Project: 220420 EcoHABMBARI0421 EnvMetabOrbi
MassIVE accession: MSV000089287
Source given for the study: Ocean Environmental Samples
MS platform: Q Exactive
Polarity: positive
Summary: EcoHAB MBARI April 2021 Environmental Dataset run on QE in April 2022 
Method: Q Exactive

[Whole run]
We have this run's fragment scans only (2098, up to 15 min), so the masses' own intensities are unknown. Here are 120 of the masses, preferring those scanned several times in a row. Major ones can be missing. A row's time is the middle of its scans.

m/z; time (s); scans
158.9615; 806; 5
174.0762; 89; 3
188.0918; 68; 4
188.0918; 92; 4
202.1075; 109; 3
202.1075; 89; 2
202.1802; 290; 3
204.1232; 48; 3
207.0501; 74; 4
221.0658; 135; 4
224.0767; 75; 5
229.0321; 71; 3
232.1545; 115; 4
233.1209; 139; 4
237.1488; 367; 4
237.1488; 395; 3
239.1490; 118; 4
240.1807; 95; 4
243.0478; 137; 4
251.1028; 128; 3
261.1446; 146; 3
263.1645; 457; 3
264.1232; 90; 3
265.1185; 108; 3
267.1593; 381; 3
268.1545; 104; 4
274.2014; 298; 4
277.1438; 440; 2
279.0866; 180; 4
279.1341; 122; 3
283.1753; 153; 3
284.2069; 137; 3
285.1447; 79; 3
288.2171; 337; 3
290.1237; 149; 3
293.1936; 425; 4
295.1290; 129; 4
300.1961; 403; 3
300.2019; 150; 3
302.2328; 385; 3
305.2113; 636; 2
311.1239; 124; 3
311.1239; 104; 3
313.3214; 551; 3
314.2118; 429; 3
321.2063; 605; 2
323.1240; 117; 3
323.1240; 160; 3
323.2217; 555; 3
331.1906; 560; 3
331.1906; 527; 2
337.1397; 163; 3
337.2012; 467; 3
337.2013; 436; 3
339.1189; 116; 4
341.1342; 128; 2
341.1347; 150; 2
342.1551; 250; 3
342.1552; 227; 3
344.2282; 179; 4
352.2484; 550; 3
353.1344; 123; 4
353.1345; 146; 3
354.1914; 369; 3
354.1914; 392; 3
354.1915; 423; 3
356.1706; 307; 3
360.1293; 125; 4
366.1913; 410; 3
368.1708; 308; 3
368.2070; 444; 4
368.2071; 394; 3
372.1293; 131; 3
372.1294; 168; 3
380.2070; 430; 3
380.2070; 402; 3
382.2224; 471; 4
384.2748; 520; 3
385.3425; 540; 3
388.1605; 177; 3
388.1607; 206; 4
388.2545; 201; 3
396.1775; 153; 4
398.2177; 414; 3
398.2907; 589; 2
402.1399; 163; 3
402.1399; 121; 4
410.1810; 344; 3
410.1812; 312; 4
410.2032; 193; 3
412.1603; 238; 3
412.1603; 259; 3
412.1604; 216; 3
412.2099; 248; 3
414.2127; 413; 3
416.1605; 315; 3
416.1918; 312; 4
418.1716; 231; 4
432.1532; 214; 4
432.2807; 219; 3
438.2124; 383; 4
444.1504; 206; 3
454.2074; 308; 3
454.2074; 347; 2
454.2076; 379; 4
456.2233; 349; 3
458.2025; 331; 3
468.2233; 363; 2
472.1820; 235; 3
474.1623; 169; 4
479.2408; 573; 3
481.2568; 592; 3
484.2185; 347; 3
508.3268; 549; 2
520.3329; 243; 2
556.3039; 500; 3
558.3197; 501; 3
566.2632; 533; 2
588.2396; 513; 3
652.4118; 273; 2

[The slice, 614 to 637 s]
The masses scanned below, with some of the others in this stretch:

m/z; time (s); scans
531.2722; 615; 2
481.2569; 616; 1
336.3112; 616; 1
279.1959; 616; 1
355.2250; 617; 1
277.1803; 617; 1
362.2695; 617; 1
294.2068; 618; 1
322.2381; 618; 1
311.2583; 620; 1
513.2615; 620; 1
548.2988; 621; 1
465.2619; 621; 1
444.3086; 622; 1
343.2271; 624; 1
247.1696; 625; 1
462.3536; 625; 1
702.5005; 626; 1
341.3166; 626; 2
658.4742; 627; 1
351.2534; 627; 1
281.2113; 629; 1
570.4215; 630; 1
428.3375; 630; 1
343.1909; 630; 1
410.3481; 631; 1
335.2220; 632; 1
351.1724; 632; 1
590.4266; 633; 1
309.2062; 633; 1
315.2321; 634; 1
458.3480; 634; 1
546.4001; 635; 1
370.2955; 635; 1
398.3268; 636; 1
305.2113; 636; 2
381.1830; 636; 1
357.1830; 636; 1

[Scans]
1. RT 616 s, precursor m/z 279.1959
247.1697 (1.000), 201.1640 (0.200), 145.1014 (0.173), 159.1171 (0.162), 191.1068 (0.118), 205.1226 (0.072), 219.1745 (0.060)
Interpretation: Composition C17H27O3+; not identified further. Confidence 1.00.
Annotated peaks:
  247.1697 = C16H23O2+ (CH4O lost)
  219.1745 = C15H23O+ (C2H4O2 lost)
  205.1226 = C13H17O2+ (C4H10O lost)
  201.1640 = C15H21+ (C2H6O3 lost)
  191.1068 = C12H15O2+ (C5H12O lost)
  159.1171 = C12H15+
  145.1014 = C11H13+

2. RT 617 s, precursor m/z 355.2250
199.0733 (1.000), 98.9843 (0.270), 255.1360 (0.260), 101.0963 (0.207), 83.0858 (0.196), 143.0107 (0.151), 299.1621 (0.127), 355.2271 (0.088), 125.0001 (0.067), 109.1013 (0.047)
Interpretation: Ion C16H36O6P+, likely [M+H]+ of C16H35O6P; structure open. Confidence 0.98.
Annotated peaks:
  355.2271 = C16H36O6P+ precursor
  299.1621 = C12H28O6P+ (C4H8 lost)
  255.1360 = C10H24O5P+
  199.0733 = C6H16O5P+
  143.0107 = C2H8O5P+
  125.0001 = C2H6O4P+
  109.1013 = C8H13+
  101.0963 = C6H13O+
  98.9843 = H4O4P+
  83.0858 = C6H11+
Ranked candidates for C16H35O6P [M+H]+:
  CCCCOCCOP(=O)(OCCCC)OCCOCCCC (in silico) (22%)
  not listed (78%)

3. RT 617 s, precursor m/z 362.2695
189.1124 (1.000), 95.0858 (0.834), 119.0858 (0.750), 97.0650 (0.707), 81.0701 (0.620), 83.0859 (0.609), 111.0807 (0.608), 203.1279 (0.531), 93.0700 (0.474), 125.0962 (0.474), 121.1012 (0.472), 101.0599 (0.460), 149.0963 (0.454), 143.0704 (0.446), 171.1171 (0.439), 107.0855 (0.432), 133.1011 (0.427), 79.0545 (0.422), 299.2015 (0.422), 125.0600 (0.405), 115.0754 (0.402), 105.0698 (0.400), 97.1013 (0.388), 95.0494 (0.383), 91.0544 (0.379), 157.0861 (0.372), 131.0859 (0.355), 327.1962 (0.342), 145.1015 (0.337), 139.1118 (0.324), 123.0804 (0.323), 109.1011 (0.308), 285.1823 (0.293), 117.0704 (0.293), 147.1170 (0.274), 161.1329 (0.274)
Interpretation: Composition C22H36NO3+; not identified further. Confidence 1.00.
Annotated peaks:
  299.2015 = C20H27O2+
  171.1171 = C13H15+
  161.1329 = C12H17+
  157.0861 = C8H13O3+
  149.0963 = C10H13O+
  147.1170 = C11H15+
  145.1015 = C11H13+
  143.0704 = C7H11O3+
  139.1118 = C9H15O+
  133.1011 = C10H13+
  131.0859 = C10H11+
  125.0962 = C8H13O+
  125.0600 = C7H9O2+
  123.0804 = C8H11O+
  121.1012 = C9H13+
  119.0858 = C9H11+
  117.0704 = C9H9+
  115.0754 = C6H11O2+
  111.0807 = C7H11O+
  109.1011 = C8H13+
  107.0855 = C8H11+
  105.0698 = C8H9+
  101.0599 = C5H9O2+
  97.1013 = C7H13+
  97.0650 = C6H9O+
  95.0858 = C7H11+
  95.0494 = C6H7O+
  93.0700 = C7H9+
  91.0544 = C7H7+
  83.0859 = C6H11+
  81.0701 = C6H9+
  79.0545 = C6H7+

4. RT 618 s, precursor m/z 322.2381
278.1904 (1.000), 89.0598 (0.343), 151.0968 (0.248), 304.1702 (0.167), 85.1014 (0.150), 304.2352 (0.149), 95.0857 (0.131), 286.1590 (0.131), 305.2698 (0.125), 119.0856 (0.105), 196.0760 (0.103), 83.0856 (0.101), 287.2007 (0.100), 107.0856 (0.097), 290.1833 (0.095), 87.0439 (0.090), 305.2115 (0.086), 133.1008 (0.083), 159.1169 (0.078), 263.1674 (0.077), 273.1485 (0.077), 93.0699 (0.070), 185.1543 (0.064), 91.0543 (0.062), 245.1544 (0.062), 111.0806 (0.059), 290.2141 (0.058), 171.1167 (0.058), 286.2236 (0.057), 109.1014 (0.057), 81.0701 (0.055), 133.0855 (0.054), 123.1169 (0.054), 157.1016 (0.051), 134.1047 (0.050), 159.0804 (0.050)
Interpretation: Ion C19H32NO3+, likely [M+NH4]+ of C19H28O3; structure open.

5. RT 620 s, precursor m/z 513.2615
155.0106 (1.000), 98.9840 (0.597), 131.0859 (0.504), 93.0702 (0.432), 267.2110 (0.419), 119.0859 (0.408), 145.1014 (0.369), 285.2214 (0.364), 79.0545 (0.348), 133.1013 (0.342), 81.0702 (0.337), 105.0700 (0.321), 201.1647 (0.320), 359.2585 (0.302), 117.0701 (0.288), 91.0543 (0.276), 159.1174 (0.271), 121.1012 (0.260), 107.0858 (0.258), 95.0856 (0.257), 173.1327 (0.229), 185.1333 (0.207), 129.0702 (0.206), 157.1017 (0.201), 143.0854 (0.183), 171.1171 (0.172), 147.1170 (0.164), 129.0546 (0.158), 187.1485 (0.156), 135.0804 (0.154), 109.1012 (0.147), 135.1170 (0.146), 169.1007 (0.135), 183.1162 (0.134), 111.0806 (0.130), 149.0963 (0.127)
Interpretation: Best ion formula, uncertain: C26H42O8P+. Confidence 0.78.
Annotated peaks:
  359.2585 = C23H35O3+
  285.2214 = C20H29O+
  267.2110 = C20H27+
  201.1647 = C15H21+
  187.1485 = C14H19+
  185.1333 = C14H17+
  183.1162 = C14H15+
  173.1327 = C13H17+
  171.1171 = C13H15+
  169.1007 = C13H13+
  159.1174 = C12H15+
  157.1017 = C12H13+
  155.0106 = C3H8O5P+
  149.0963 = C10H13O+
  147.1170 = C11H15+
  145.1014 = C11H13+
  143.0854 = C11H11+
  135.1170 = C10H15+
  135.0804 = C9H11O+
  133.1013 = C10H13+
  131.0859 = C10H11+
  129.0702 = C10H9+
  129.0546 = C6H9O3+
  121.1012 = C9H13+
  119.0859 = C9H11+
  117.0701 = C9H9+
  111.0806 = C7H11O+
  109.1012 = C8H13+
  107.0858 = C8H11+
  105.0700 = C8H9+
  98.9840 = H4O4P+
  95.0856 = C7H11+
  93.0702 = C7H9+
  91.0543 = C7H7+
  81.0702 = C6H9+
  79.0545 = C6H7+

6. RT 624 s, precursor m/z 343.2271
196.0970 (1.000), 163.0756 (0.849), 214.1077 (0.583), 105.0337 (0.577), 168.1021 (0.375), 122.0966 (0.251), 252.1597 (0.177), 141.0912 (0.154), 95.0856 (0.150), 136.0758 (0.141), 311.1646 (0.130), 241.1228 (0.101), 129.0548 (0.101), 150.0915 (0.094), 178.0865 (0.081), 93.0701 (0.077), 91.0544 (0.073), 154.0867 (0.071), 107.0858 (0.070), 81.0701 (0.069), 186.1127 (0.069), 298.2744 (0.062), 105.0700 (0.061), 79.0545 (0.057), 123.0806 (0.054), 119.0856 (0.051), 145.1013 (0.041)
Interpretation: Best ion formula, uncertain: C22H31O3+. This ion alone may not settle the call. Much of the strong signal is not assigned to this ion.

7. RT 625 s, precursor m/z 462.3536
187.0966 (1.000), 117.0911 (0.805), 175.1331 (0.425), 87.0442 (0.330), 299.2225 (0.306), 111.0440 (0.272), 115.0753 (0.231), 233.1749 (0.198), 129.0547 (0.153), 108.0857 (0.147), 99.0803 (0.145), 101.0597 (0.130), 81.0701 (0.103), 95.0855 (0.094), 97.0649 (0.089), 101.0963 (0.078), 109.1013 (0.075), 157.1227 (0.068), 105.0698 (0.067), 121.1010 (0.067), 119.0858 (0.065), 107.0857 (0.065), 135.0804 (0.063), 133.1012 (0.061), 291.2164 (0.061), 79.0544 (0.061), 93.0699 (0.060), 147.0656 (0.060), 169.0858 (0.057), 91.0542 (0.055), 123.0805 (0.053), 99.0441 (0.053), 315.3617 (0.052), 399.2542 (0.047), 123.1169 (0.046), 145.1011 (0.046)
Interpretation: By mass alone: 157.1227 C9H17O2+, 147.0656 C6H11O4+, 135.0804 C9H11O+, 133.1012 C10H13+, 129.0547 C6H9O3+, 123.0805 C8H11O+, 121.1010 C9H13+, 119.0858 C9H11+, 117.0911 C6H13O2+, 115.0753 C6H11O2+, 111.0440 C6H7O2+, 109.1013 C8H13+, 107.0857 C8H11+, 105.0698 C8H9+, 101.0963 C6H13O+, 101.0597 C5H9O2+, 99.0803 C6H11O+, 99.0441 C5H7O2+, 97.0649 C6H9O+, 95.0855 C7H11+, 93.0699 C7H9+, 91.0542 C7H7+, 87.0442 C4H7O2+, 81.0701 C6H9+, 79.0544 C6H7+. Formula candidates: C23H48N3O6+ 0.17. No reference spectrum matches.

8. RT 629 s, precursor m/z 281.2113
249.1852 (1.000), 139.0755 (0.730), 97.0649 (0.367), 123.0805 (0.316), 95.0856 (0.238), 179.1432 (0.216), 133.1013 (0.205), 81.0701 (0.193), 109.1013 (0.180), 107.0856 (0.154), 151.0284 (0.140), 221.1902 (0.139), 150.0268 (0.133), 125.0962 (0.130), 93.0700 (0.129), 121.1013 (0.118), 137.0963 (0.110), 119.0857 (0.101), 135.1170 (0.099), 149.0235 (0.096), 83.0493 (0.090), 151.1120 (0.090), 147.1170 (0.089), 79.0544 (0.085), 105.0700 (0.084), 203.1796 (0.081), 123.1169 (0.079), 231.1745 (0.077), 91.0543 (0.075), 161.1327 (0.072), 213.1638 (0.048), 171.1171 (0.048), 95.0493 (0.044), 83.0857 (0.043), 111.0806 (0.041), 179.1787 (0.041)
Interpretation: A weak lead: FA 16:3;O methyl ester, C17H28O3, [M+H]+. Confidence 0.67.
Annotated peaks:
  249.1852 = C16H25O2+ (CH4O lost)
  231.1745 = C16H23O+
  221.1902 = C15H25O+ (C2H4O2 lost)
  213.1638 = C16H21+
  203.1796 = C15H23+ (C2H6O3 lost)
  179.1787 = C13H23+
  179.1432 = C12H19O+
  161.1327 = C12H17+
  151.1120 = C10H15O+
  147.1170 = C11H15+
  139.0755 = C8H11O2+
  137.0963 = C9H13O+
  135.1170 = C10H15+
  133.1013 = C10H13+
  125.0962 = C8H13O+
  123.1169 = C9H15+
  123.0805 = C8H11O+
  121.1013 = C9H13+
  119.0857 = C9H11+
  111.0806 = C7H11O+
  109.1013 = C8H13+
  107.0856 = C8H11+
  105.0700 = C8H9+
  97.0649 = C6H9O+
  95.0856 = C7H11+
  95.0493 = C6H7O+
  93.0700 = C7H9+
  91.0543 = C7H7+
  83.0857 = C6H11+
  83.0493 = C5H7O+
  81.0701 = C6H9+
  79.0544 = C6H7+

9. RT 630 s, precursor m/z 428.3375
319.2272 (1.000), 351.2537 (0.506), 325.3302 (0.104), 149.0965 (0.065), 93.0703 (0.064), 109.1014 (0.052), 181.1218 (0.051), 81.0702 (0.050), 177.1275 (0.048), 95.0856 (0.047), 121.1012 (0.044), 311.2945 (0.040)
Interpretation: Best ion formula, uncertain: C24H46NO5+. This spectrum alone may not be enough to confirm it. Much of the strong signal is not assigned to this ion.

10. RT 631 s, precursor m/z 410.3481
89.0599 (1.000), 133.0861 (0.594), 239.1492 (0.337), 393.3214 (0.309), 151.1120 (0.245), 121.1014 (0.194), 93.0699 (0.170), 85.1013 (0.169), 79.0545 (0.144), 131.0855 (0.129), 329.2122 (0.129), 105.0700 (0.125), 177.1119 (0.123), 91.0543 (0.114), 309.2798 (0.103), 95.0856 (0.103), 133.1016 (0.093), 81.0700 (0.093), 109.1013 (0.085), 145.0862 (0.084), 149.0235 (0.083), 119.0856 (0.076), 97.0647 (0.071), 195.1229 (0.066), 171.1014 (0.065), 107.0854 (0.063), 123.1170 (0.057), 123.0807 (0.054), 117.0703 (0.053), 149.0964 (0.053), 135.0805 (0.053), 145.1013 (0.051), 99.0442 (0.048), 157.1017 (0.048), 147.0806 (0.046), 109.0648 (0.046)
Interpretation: Best ion formula, uncertain: C21H48NO6+. Confidence 0.68.
Annotated peaks:
  393.3214 = C21H45O6+ (NH3 lost)
  309.2798 = C20H37O2+
  239.1492 = C10H23O6+
  195.1229 = C8H19O5+
  171.1014 = C9H15O3+
  157.1017 = C12H13+
  151.1120 = C10H15O+
  149.0964 = C10H13O+
  147.0806 = C10H11O+
  145.1013 = C11H13+
  145.0862 = C7H13O3+
  135.0805 = C9H11O+
  133.1016 = C10H13+
  131.0855 = C10H11+
  123.1170 = C9H15+
  123.0807 = C8H11O+
  121.1014 = C9H13+
  119.0856 = C9H11+
  117.0703 = C9H9+
  109.1013 = C8H13+
  109.0648 = C7H9O+
  107.0854 = C8H11+
  105.0700 = C8H9+
  99.0442 = C5H7O2+
  97.0647 = C6H9O+
  95.0856 = C7H11+
  93.0699 = C7H9+
  91.0543 = C7H7+
  85.1013 = C6H13+
  81.0700 = C6H9+
  79.0545 = C6H7+
Ranked candidates for C21H44O6 [M+NH4]+:
  2-[2-[2-[2-(2-undecoxyethoxy)ethoxy]ethoxy]ethoxy]ethanol, CCCCCCCCCCCOCCOCCOCCOCCOCCO (38%)
  not listed (62%)

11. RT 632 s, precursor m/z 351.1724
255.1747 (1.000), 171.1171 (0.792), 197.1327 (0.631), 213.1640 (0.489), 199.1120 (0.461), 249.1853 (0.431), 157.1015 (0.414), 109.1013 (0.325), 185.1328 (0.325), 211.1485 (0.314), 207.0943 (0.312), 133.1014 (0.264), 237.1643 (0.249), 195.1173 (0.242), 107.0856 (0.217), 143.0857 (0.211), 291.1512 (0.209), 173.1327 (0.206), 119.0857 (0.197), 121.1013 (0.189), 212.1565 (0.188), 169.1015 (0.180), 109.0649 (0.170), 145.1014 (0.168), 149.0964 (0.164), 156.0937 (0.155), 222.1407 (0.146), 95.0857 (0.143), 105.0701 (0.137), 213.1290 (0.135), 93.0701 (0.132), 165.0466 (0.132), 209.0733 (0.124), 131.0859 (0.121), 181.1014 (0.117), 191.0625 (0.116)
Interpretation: Best ion formula, uncertain: C21H28KO2+. This ion alone may not settle the call. Confidence 0.58.
Annotated peaks:
  291.1512 = C19H24K+ (C2H4O2 lost)
  255.1747 = C18H23O+ (C3H5KO lost)
  249.1853 = C16H25O2+
  237.1643 = C18H21+
  222.1407 = C17H18+•
  213.1640 = C16H21+
  212.1565 = C16H20+•
  211.1485 = C16H19+
  209.0733 = C13H14K+
  199.1120 = C14H15O+
  197.1327 = C15H17+
  195.1173 = C15H15+
  185.1328 = C14H17+
  181.1014 = C14H13+
  173.1327 = C13H17+
  171.1171 = C13H15+
  169.1015 = C13H13+
  157.1015 = C12H13+
  156.0937 = C12H12+•
  149.0964 = C10H13O+
  145.1014 = C11H13+
  143.0857 = C11H11+
  133.1014 = C10H13+
  131.0859 = C10H11+
  121.1013 = C9H13+
  119.0857 = C9H11+
  109.1013 = C8H13+
  109.0649 = C7H9O+
  107.0856 = C8H11+
  105.0701 = C8H9+
  95.0857 = C7H11+
  93.0701 = C7H9+

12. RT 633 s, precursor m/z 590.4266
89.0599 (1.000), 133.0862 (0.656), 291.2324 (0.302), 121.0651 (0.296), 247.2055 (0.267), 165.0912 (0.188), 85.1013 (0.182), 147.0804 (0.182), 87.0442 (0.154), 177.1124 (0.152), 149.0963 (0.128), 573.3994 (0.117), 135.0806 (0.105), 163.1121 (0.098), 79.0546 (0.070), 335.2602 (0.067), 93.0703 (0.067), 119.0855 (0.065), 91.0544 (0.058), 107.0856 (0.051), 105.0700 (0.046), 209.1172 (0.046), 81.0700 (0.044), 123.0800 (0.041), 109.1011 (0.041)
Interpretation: [M+NH4]+ of C31H56O9; a weak lead is CCCCCCCCCc1ccc(OCCOCCOCCOCCOCCOCCOCCOCCO)cc1 or something close to it. Confidence 0.52. Likely class: Phenol ethers.
Annotated peaks:
  573.3994 = C31H57O9+ (NH3 lost)
  291.2324 = C19H31O2+
  247.2055 = C17H27O+
  209.1172 = C12H17O3+
  165.0912 = C10H13O2+
  163.1121 = C11H15O+
  149.0963 = C10H13O+
  147.0804 = C10H11O+
  135.0806 = C9H11O+
  123.0800 = C8H11O+
  121.0651 = C8H9O+
  119.0855 = C9H11+
  109.1011 = C8H13+
  107.0856 = C8H11+
  105.0700 = C8H9+
  93.0703 = C7H9+
  91.0544 = C7H7+
  87.0442 = C4H7O2+
  85.1013 = C6H13+
  81.0700 = C6H9+
  79.0546 = C6H7+
Ranked candidates for C31H56O9 [M+NH4]+:
  CCCCCCCCCc1ccc(OCCOCCOCCOCCOCCOCCOCCOCCO)cc1 (30%)
  CCCCCCC(C)(C)c1ccc(OCCOCCOCCOCCOCCOCCOCCOCCO)cc1 (20%)
  not listed (50%)

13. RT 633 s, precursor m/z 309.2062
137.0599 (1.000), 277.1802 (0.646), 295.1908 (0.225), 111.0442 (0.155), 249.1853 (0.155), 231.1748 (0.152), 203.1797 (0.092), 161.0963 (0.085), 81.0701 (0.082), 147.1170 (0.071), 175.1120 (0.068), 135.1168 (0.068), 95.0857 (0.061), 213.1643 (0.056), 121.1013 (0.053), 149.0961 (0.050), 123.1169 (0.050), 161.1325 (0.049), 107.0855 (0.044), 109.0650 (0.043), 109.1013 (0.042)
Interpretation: Ion C18H29O4+, likely [M+H]+ of C18H28O4; structure open. Confidence 0.80.
Annotated peaks:
  295.1908 = C17H27O4+ (CH2 lost)
  277.1802 = C17H25O3+ (CH4O lost)
  249.1853 = C16H25O2+ (C2H4O2 lost)
  231.1748 = C16H23O+ (C2H6O3 lost)
  213.1643 = C16H21+
  203.1797 = C15H23+
  175.1120 = C12H15O+
  161.1325 = C12H17+
  161.0963 = C11H13O+
  149.0961 = C10H13O+
  147.1170 = C11H15+
  137.0599 = C8H9O2+
  135.1168 = C10H15+
  123.1169 = C9H15+
  121.1013 = C9H13+
  111.0442 = C6H7O2+
  109.1013 = C8H13+
  109.0650 = C7H9O+
  107.0855 = C8H11+
  95.0857 = C7H11+
  81.0701 = C6H9+

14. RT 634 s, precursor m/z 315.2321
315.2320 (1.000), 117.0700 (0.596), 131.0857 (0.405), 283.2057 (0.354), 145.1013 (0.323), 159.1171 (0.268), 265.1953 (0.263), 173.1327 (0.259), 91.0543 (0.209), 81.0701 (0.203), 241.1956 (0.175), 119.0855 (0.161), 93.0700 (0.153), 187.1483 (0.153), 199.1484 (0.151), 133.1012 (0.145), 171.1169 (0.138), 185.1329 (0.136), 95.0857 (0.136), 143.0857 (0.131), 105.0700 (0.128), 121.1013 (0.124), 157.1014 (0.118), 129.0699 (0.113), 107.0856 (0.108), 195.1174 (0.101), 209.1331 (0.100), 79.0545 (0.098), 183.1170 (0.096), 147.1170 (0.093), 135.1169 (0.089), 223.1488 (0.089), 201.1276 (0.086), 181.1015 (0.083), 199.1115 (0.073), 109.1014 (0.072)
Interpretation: A weak lead: FA 20:5;O methyl ester, C21H32O3, [M+H-H2O]+. Confidence 0.84.
Annotated peaks:
  315.2320 = C21H31O2+ precursor
  283.2057 = C20H27O+ (CH4O lost)
  265.1953 = C20H25+
  241.1956 = C18H25+ (C3H6O2 lost)
  201.1276 = C14H17O+
  199.1484 = C15H19+
  199.1115 = C14H15O+
  187.1483 = C14H19+
  185.1329 = C14H17+
  183.1170 = C14H15+
  173.1327 = C13H17+
  171.1169 = C13H15+
  159.1171 = C12H15+
  157.1014 = C12H13+
  147.1170 = C11H15+
  145.1013 = C11H13+
  143.0857 = C11H11+
  135.1169 = C10H15+
  133.1012 = C10H13+
  131.0857 = C10H11+
  129.0699 = C10H9+
  121.1013 = C9H13+
  119.0855 = C9H11+
  117.0700 = C9H9+
  109.1014 = C8H13+
  107.0856 = C8H11+
  105.0700 = C8H9+
  95.0857 = C7H11+
  93.0700 = C7H9+
  91.0543 = C7H7+
  81.0701 = C6H9+
  79.0545 = C6H7+

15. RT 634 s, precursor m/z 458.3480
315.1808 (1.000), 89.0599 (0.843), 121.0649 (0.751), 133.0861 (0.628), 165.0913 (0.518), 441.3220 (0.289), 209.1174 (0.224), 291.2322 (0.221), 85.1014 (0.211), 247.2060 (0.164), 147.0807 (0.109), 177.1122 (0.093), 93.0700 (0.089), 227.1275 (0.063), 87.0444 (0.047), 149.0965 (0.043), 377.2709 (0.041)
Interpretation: Ion C25H48NO6+, likely [M+NH4]+ of C25H44O6; structure open. Confidence 1.00. Likely class: Benzene and substituted derivatives.
Annotated peaks:
  441.3220 = C25H45O6+ (NH3 lost)
  315.1808 = C16H27O6+
  247.2060 = C17H27O+
  227.1275 = C12H19O4+
  209.1174 = C12H17O3+
  165.0913 = C10H13O2+
  149.0965 = C10H13O+
  147.0807 = C10H11O+
  121.0649 = C8H9O+
  93.0700 = C7H9+
  87.0444 = C4H7O2+
  85.1014 = C6H13+
Ranked candidates for C25H44O6 [M+NH4]+:
  CCCCCCC(C)(C)c1ccc(OCCOCCOCCOCCOCCO)cc1 (28%)
  CCCCCCCCCc1ccc(OCCOCCOCCOCCOCCO)cc1 (14%)
  not listed (58%)

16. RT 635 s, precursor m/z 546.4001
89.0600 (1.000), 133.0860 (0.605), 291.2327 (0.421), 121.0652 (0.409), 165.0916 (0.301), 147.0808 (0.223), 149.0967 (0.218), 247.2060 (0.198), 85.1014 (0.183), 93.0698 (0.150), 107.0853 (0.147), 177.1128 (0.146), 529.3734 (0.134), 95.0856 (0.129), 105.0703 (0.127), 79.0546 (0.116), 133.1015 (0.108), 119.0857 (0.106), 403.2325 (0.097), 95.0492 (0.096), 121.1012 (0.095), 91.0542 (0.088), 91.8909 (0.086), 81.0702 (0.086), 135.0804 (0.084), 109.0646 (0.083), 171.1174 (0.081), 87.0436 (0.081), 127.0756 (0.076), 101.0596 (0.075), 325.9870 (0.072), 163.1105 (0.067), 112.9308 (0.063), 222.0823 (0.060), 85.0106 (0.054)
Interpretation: [M+NH4]+ of C29H52O8; a weak lead is CCCCCCCCCc1ccc(OCCOCCOCCOCCOCCOCCOCCO)cc1 or something close to it. Confidence 0.52.
Annotated peaks:
  529.3734 = C29H53O8+ (NH3 lost)
  403.2325 = C20H35O8+
  291.2327 = C19H31O2+
  247.2060 = C17H27O+
  171.1174 = C13H15+
  165.0916 = C10H13O2+
  149.0967 = C10H13O+
  147.0808 = C10H11O+
  135.0804 = C9H11O+
  133.1015 = C10H13+
  127.0756 = C7H11O2+
  121.1012 = C9H13+
  121.0652 = C8H9O+
  119.0857 = C9H11+
  109.0646 = C7H9O+
  107.0853 = C8H11+
  105.0703 = C8H9+
  101.0596 = C5H9O2+
  95.0856 = C7H11+
  95.0492 = C6H7O+
  93.0698 = C7H9+
  91.0542 = C7H7+
  87.0436 = C4H7O2+
  85.1014 = C6H13+
  81.0702 = C6H9+
  79.0546 = C6H7+
Ranked candidates for C29H52O8 [M+NH4]+:
  CCCCCCCCCc1ccc(OCCOCCOCCOCCOCCOCCOCCO)cc1 (23%)
  CCCCCCC(C)(C)c1ccc(OCCOCCOCCOCCOCCOCCOCCO)cc1 (11%)
  CCCCCCCCCc1ccccc1OCCOCCOCCOCCOCCOCCOCCO (5%)
  CCC(C)CCC(CC)c1ccc(OCCOCCOCCOCCOCCOCCOCCO)cc1 (4%)
  not listed (57%)

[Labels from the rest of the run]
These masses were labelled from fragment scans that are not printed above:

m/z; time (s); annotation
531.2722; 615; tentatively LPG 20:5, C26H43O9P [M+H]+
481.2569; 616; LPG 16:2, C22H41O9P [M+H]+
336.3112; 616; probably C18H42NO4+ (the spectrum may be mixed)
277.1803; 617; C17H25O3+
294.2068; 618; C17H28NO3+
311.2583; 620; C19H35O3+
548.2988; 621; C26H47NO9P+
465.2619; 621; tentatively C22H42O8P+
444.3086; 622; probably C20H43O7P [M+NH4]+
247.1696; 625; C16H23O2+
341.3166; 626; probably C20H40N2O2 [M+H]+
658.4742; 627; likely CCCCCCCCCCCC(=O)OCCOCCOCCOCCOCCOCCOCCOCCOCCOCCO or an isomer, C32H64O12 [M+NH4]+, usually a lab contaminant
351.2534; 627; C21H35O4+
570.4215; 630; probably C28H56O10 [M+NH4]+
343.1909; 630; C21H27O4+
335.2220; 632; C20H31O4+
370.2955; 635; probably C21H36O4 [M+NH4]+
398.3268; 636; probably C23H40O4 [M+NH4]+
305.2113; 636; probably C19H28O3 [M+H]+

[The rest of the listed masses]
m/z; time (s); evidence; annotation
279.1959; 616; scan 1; C17H27O3+
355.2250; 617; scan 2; probably C16H35O6P [M+H]+
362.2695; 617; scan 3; C22H36NO3+
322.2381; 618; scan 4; probably C19H28O3 [M+NH4]+
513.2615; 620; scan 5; tentatively C26H42O8P+
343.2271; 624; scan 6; tentatively C22H31O3+ (the spectrum may be mixed)
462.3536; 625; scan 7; no label
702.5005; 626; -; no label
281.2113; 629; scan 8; tentatively FA 16:3;O methyl ester, C17H28O3 [M+H]+
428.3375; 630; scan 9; tentatively C24H46NO5+ (the spectrum may be mixed)
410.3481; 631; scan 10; tentatively C21H48NO6+
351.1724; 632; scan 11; tentatively C21H28KO2+
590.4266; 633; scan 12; tentatively CCCCCCCCCc1ccc(OCCOCCOCCOCCOCCOCCOCCOCCO)cc1 or an isomer, C31H56O9 [M+NH4]+, usually a lab contaminant
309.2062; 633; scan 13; probably C18H28O4 [M+H]+
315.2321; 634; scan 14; tentatively FA 20:5;O methyl ester, C21H32O3 [M+H-H2O]+
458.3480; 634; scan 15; probably C25H44O6 [M+NH4]+
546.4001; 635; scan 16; tentatively CCCCCCCCCc1ccc(OCCOCCOCCOCCOCCOCCOCCO)cc1 or an isomer, C29H52O8 [M+NH4]+, usually a lab contaminant
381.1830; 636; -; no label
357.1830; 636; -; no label